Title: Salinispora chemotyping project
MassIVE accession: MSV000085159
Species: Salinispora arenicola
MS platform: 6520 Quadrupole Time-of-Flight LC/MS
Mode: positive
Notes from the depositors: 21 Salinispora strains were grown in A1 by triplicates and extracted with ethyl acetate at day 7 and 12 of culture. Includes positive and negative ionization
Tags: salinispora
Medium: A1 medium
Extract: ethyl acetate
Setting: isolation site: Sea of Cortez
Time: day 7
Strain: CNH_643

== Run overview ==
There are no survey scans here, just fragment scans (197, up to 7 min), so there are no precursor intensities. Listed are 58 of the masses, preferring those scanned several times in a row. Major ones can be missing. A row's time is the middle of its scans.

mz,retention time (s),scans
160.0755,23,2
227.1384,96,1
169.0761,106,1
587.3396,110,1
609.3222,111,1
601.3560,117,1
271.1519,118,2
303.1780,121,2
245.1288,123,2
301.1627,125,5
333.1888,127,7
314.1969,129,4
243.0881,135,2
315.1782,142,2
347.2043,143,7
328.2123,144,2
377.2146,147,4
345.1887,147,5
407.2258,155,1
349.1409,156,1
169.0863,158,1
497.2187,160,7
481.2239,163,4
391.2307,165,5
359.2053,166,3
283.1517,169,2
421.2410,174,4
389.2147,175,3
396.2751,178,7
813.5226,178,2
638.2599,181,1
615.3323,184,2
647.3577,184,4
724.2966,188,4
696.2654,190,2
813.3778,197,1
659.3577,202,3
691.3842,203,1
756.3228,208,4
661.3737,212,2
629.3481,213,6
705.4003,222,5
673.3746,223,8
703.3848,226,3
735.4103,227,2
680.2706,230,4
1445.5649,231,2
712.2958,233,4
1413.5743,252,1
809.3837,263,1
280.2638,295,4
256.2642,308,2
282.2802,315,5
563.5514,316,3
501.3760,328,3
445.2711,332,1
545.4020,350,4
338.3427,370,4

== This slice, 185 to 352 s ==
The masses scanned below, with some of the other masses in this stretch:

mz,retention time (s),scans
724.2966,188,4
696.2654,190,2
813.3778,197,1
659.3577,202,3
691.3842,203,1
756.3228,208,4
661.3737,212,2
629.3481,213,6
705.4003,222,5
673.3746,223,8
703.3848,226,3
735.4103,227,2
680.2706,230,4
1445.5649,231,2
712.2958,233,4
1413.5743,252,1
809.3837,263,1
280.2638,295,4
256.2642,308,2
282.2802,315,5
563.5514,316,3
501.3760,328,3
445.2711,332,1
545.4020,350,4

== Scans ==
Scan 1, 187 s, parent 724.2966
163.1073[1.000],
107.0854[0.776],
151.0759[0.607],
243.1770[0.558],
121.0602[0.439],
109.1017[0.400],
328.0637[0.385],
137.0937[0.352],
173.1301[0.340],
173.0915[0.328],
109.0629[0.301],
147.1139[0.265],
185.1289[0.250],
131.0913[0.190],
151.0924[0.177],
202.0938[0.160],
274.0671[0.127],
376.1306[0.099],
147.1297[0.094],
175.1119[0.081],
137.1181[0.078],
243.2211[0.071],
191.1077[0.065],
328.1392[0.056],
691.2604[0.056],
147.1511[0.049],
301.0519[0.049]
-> Small ions: 109.1017 C8H13+, 107.0854 C8H11+.

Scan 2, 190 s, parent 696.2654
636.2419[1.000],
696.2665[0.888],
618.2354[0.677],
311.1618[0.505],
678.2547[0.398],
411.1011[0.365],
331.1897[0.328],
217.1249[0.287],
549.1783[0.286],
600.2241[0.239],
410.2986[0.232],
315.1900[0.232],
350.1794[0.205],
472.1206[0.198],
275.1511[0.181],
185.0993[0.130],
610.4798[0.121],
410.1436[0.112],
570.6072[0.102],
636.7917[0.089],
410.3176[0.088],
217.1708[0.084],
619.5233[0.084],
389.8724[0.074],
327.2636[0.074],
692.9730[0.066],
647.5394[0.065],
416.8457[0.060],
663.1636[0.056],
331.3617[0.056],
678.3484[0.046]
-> Losses from the precursor: H2O to 678.2547, C2H4O2 to 636.2419. Ranked ion formulas (unconfirmed): C34H41F3NO11+, score 0.49.

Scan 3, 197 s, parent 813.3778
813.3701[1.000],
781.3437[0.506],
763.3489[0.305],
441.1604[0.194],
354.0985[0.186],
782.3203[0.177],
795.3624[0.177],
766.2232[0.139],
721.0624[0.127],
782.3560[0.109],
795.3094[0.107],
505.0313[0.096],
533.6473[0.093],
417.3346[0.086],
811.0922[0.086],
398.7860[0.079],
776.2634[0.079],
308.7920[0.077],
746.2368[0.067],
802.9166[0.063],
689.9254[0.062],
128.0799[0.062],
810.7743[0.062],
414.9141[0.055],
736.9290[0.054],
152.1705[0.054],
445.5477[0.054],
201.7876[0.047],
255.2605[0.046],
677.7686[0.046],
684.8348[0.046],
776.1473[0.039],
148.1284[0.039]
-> Losses from the precursor: H2O to 795.3624, CH4O to 781.3437.

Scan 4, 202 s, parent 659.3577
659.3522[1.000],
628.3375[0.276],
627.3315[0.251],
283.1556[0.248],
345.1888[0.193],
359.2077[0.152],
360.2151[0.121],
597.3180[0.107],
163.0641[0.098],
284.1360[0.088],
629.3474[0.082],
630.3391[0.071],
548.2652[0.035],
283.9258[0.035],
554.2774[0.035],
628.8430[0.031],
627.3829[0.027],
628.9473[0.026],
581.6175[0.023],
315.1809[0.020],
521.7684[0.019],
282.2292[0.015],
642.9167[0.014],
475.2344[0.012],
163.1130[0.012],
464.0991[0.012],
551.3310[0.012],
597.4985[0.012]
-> Losses from the precursor: CH2O to 629.3474, CH4O to 627.3315.

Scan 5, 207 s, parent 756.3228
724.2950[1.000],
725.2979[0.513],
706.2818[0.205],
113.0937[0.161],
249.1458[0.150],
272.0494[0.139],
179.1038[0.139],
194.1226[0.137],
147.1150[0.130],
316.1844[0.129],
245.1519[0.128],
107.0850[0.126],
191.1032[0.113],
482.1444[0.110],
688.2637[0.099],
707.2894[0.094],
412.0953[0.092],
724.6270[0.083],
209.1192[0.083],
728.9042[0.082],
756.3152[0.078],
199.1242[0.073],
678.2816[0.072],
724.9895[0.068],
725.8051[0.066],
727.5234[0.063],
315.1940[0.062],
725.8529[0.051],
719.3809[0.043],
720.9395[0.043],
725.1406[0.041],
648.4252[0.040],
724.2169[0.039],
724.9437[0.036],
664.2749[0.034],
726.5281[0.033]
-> Best ion formula, uncertain: C39H50NO14+. Confidence 0.68.
Peak assignments: 756.3152 = C39H50NO14+ (precursor) | 725.2979 = C38H47NO13+• | 724.2950 = C38H46NO13+ loss of CH4O | 706.2818 = C38H44NO12+ | 688.2637 = C34H42NO14+ loss of C5H8 | 482.1444 = C25H24NO9+ | 315.1940 = C20H27O3+ | 245.1519 = C16H21O2+ | 107.0850 = C8H11+
Ranked candidates for C39H49NO14 [M+H]+: Rifamycin b, COC1C=COC2(C)Oc3c(C)c(O)c4c(O)c(cc(OCC(=O)O)c4c3C2=O)N=C(O)C(C)=CC=CC(C)C(O)C(C)C(O)C(C)C(OC(C)=O)C1C 47% | Rifamycin L, COC1C=COC2(C)Oc3c(C)c(O)c4c(O)c(cc(OC(=O)CO)c4c3C2=O)NC(=O)C(C)=CC=CC(C)C(O)C(C)C(O)C(C)C(OC(C)=O)C1C 7% | not listed 46%

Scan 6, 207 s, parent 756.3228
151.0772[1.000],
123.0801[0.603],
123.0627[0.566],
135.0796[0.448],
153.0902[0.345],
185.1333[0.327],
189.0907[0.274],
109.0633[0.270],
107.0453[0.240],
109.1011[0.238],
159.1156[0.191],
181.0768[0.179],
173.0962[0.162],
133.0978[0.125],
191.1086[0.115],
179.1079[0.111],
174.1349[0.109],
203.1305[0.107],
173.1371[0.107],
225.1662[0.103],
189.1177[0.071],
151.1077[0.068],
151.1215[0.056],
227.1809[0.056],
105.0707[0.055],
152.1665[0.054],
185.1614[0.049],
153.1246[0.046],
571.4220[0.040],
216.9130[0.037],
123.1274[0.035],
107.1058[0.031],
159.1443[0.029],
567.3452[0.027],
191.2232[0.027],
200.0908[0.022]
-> Best ion formula, uncertain: C39H50NO14+. A better scan would help confirm this.

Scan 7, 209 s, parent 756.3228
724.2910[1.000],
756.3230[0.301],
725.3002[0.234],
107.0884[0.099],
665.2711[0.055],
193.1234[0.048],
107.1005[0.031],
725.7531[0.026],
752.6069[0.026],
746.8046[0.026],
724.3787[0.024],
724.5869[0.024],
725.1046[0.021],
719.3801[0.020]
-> Best ion formula, uncertain: C39H50NO14+. Confidence 0.60.
Peak assignments: 756.3230 = C39H50NO14+ (precursor) | 725.3002 = C38H47NO13+• | 724.2910 = C38H46NO13+ loss of CH4O | 193.1234 = C12H17O2+
Ranked candidates for C39H49NO14 [M+H]+: Rifamycin b, COC1C=COC2(C)Oc3c(C)c(O)c4c(O)c(cc(OCC(=O)O)c4c3C2=O)N=C(O)C(C)=CC=CC(C)C(O)C(C)C(O)C(C)C(OC(C)=O)C1C 36% | Rifamycin L, COC1C=COC2(C)Oc3c(C)c(O)c4c(O)c(cc(OC(=O)CO)c4c3C2=O)NC(=O)C(C)=CC=CC(C)C(O)C(C)C(O)C(C)C(OC(C)=O)C1C 12% | not listed 52%

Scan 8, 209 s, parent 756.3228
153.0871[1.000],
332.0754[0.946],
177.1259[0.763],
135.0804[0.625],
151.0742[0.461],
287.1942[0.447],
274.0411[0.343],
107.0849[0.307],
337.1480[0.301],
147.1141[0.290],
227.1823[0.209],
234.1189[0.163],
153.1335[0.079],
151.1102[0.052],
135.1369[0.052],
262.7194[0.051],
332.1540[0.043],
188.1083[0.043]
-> Best ion formula, uncertain: C39H50NO14+. A better scan would help confirm this. Confidence 0.75.
Peak assignments: 337.1480 = C14H25O9+ | 332.1540 = C11H26NO10+ | 332.0754 = C16H14NO7+ | 274.0411 = C6H12NO11+ | 177.1259 = C12H17O+ | 151.0742 = C9H11O2+ | 135.0804 = C9H11O+ | 107.0849 = C8H11+

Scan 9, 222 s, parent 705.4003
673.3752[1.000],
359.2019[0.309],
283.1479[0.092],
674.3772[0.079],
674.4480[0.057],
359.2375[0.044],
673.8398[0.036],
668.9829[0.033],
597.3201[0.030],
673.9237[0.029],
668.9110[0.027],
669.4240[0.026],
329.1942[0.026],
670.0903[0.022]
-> Ranked ion formulas (unconfirmed): C42H57O9+, score 0.20.

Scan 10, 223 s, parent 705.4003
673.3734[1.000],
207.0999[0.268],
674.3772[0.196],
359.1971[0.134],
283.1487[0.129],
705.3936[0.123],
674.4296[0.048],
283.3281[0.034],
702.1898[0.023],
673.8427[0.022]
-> Losses from the precursor: CH4O to 673.3734. Ranked ion formulas (unconfirmed): C42H57O9+, score 0.19; C40H58NaO9+, score 0.18.

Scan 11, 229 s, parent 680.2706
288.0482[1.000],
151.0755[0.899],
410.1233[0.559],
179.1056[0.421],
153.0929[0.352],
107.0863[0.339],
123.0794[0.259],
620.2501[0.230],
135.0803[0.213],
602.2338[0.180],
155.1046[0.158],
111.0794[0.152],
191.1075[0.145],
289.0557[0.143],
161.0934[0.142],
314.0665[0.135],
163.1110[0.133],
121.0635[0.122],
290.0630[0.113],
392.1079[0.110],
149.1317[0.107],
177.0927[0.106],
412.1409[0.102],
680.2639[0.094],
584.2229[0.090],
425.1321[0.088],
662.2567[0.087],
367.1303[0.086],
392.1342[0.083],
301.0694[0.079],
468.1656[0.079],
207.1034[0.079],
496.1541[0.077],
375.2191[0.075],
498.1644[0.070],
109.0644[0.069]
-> Best ion formula, uncertain: C35H37F3N5O6+. A better scan would help confirm this. Confidence 0.71.
Peak assignments: 680.2639 = C35H37F3N5O6+ (precursor) | 662.2567 = C35H35F3N5O5+ loss of H2O | 620.2501 = C33H33F3N5O4+ loss of C2H4O2 | 179.1056 = C11H15O2+ | 177.0927 = C8H14FO3+ | 163.1110 = C11H15O+ | 161.0934 = C9H11N3+• | 155.1046 = C7H14F3+ | 153.0929 = C6H14FO3+ | 149.1317 = C11H17+ | 123.0794 = C8H11O+ | 111.0794 = C7H11O+ | 109.0644 = C7H9O+
Ranked candidates for C35H36F3N5O6 [M+H]+: COc1ccc(CNC(=O)CN2CCc3c(-c4cccc(OC(F)(F)F)c4)ccc(CNC(=O)C4CC4c4nc(C)no4)c3C2)c(OC)c1 24% | not listed 76%

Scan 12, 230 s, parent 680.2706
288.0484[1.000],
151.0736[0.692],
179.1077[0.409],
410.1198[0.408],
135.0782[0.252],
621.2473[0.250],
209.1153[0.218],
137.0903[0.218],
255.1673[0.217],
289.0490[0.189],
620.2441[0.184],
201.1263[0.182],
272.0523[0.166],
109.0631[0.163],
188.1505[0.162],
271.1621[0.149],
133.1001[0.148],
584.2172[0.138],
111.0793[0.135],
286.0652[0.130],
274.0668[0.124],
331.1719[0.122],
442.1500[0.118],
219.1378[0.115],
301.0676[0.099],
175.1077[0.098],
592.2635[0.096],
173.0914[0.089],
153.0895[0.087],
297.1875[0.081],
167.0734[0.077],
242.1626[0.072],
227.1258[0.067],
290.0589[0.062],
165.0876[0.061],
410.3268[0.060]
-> Best ion formula, uncertain: C35H37F3N5O6+. A better scan would help confirm this. Confidence 0.71.
Peak assignments: 621.2473 = C33H35F2N4O6+ loss of C2H2FN | 620.2441 = C33H33F3N5O4+ loss of C2H4O2 | 242.1626 = C7H21FN5O3+ | 201.1263 = C14H17O+ | 188.1505 = C7H18N5O+ | 175.1077 = C7H15N2O3+ | 173.0914 = C7H13N2O3+ | 135.0782 = C7H9N3+• | 133.1001 = C10H13+ | 111.0793 = C7H11O+ | 109.0631 = C5H7N3+•
Ranked candidates for C35H36F3N5O6 [M+H]+: COc1ccc(CNC(=O)CN2CCc3c(-c4cccc(OC(F)(F)F)c4)ccc(CNC(=O)C4CC4c4nc(C)no4)c3C2)c(OC)c1 24% | not listed 76%

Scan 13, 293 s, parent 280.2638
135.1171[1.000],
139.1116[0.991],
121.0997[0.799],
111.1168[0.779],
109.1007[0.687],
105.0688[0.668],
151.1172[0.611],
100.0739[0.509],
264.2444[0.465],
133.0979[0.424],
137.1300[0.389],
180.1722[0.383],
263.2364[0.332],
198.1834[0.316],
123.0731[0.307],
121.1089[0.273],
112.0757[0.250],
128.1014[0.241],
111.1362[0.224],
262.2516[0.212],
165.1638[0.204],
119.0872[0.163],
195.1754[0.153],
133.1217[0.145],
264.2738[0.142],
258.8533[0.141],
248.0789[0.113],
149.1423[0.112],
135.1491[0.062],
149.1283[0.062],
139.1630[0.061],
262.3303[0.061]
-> C18H34NO+; most likely C18H33NO as [M+H]+. No structure assigned. Confidence 0.79.
Peak assignments: 263.2364 = C18H31O+ loss of NH3 | 262.2516 = C18H32N+ loss of H2O | 198.1834 = C12H24NO+ loss of C6H10 | 195.1754 = C13H23O+ loss of C5H11N | 165.1638 = C12H21+ loss of C6H13NO | 139.1116 = C9H15O+ loss of C9H19N | 135.1171 = C10H15+ loss of C8H19NO | 121.0997 = C9H13+ loss of C9H21NO | 112.0757 = C6H10NO+ loss of C12H24 | 111.1168 = C8H15+ loss of C10H19NO | 109.1007 = C8H13+ loss of C10H21NO | 105.0688 = C8H9+

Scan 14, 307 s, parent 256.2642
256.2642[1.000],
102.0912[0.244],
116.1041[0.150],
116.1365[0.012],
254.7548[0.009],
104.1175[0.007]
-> C16H34NO+; most likely C16H33NO as [M+H]+. No structure assigned. Confidence 0.76.
Peak assignments: 256.2642 = C16H34NO+ (precursor) | 102.0912 = C5H12NO+ loss of C11H22
Ranked candidates for C16H33NO [M+H]+: N-undecylpentanamide, CCCCCCCCCCCNC(=O)CCCC 28% | N-(9-methyldecyl)pentanamide, CCCCC(=O)NCCCCCCCCC(C)C 16% | N,N-dimethyltetradecanamide, CCCCCCCCCCCCCC(=O)N(C)C 14% | Palmitamide, CCCCCCCCCCCCCCCC(N)=O 6% | N-methylpentadecanamide, CCCCCCCCCCCCCCC(=O)NC 5% | not listed 31%

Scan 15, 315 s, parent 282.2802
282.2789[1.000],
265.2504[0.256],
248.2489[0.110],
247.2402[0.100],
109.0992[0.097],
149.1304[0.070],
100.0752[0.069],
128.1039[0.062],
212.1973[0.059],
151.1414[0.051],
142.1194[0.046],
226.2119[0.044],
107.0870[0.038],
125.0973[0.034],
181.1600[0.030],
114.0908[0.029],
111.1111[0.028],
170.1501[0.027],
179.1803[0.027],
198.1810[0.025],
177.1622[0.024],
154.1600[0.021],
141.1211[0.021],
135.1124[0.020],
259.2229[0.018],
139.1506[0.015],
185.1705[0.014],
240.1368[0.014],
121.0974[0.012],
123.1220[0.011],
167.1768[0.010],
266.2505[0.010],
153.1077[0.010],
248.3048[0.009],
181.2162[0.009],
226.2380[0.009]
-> Likely the lipid FA 18:1 amide (C18H35NO, [M+H]+). Confidence 0.75.
Peak assignments: 282.2789 = C18H36NO+ (precursor) | 265.2504 = C18H33O+ loss of NH3 | 247.2402 = C18H31+ loss of H2O + NH3 | 179.1803 = C13H23+ loss of C5H13NO | 114.0908 = C6H12NO+ loss of C12H24 | 100.0752 = C5H10NO+ loss of C13H26

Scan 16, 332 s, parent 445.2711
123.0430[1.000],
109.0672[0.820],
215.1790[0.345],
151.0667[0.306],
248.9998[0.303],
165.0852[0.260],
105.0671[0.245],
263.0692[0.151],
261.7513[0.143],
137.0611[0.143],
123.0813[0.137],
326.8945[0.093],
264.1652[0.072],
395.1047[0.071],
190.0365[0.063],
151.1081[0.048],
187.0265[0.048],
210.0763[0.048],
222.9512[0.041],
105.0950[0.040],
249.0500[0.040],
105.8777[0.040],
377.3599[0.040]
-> C23H42O6P+; most likely C23H41O6P as [M+H]+. No structure assigned. A better scan would help confirm this. Confidence 0.71.
Peak assignments: 263.0692 = C10H16O6P+ loss of C13H26 | 249.0500 = C9H14O6P+ loss of C14H28 | 215.1790 = C16H23+ | 123.0813 = C8H11O+ | 123.0430 = C7H7O2+
Ranked candidates for C23H41O6P [M+H]+: Salinipostin C, CCCCCCCCCCCCCOP1(=O)OCC2COC(=O)C2=C(CCCC)O1 21% | Salinipostin E, CCCCCCCCCCCCCOP1(=O)OCC2COC(=O)C2=C(CC(C)C)O1 17% | not listed 62%

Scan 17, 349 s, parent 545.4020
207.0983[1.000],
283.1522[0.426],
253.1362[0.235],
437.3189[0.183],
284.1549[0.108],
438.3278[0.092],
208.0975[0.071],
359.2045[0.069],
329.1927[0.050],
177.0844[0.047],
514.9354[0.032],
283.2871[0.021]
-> C26H53N6O6+; most likely C26H52N6O6 as [M+H]+. No structure assigned. Confidence 0.79.
Peak assignments: 438.3278 = C19H44N5O6+ loss of C7H9N | 359.2045 = C14H27N6O5+ loss of C12H26O | 329.1927 = C13H25N6O4+ | 208.0975 = C11H14NO3+
Ranked candidates for C26H52N6O6 [M+H]+: CCCCCCCCCCCCOCN(COC)c1nc(N(COC)COC)nc(N(COC)COC)n1 (in silico) 22% | not listed 78%

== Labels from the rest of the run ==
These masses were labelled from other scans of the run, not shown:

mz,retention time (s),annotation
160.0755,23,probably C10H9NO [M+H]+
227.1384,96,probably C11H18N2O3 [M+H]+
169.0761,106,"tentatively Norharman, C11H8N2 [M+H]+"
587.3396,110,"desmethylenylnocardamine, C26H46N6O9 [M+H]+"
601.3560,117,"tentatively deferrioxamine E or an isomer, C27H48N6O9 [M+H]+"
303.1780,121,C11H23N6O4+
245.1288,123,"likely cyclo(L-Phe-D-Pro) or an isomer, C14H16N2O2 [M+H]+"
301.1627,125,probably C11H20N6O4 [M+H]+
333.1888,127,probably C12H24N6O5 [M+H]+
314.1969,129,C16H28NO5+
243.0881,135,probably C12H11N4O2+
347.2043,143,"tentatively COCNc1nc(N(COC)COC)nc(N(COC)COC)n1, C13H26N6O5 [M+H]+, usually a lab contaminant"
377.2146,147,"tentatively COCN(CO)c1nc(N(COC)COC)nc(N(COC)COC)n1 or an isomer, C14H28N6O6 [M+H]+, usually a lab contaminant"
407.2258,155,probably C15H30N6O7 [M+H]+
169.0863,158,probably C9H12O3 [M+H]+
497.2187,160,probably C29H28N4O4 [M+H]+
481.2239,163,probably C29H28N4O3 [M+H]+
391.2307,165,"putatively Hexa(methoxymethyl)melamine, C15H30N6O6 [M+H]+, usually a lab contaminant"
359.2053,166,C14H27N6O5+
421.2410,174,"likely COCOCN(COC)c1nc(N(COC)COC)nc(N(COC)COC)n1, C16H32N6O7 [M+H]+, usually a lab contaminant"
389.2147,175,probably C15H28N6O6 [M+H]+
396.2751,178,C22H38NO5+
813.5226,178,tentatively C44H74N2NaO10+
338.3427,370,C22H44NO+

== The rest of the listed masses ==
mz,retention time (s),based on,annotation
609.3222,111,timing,probably [M+Na]+ of the molecule that gives 587.3396 (desmethylenylnocardamine)
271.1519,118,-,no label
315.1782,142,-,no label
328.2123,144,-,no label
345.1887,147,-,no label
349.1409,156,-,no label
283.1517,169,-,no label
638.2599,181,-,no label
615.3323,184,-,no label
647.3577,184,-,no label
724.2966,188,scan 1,no label
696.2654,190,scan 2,no label
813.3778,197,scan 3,no label
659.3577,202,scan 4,no label
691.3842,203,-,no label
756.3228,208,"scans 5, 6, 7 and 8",tentatively C39H50NO14+
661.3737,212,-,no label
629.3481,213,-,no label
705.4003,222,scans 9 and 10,no label
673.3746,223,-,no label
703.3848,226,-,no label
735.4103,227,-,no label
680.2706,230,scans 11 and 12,tentatively C35H37F3N5O6+
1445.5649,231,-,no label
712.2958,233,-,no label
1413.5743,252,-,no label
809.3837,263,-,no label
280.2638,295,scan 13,probably C18H33NO [M+H]+
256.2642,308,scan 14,probably C16H33NO [M+H]+
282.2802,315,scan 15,"likely FA 18:1 amide, C18H35NO [M+H]+, usually a lab contaminant"
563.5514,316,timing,"probably [2M+H]+ of the molecule that gives 282.2802 (likely FA 18:1 amide), usually a lab contaminant"
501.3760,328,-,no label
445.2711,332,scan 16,probably C23H41O6P [M+H]+
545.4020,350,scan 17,probably C26H52N6O6 [M+H]+

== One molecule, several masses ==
- At 110 s, 2 masses probably come from one molecule, desmethylenylnocardamine (C26H46N6O9): 587.3396 [M+H]+ and 609.3222 [M+Na]+.
- At 315 s, 2 masses probably come from one molecule, likely FA 18:1 amide (C18H35NO), usually a lab contaminant: 282.2802 [M+H]+ and 563.5514 [2M+H]+.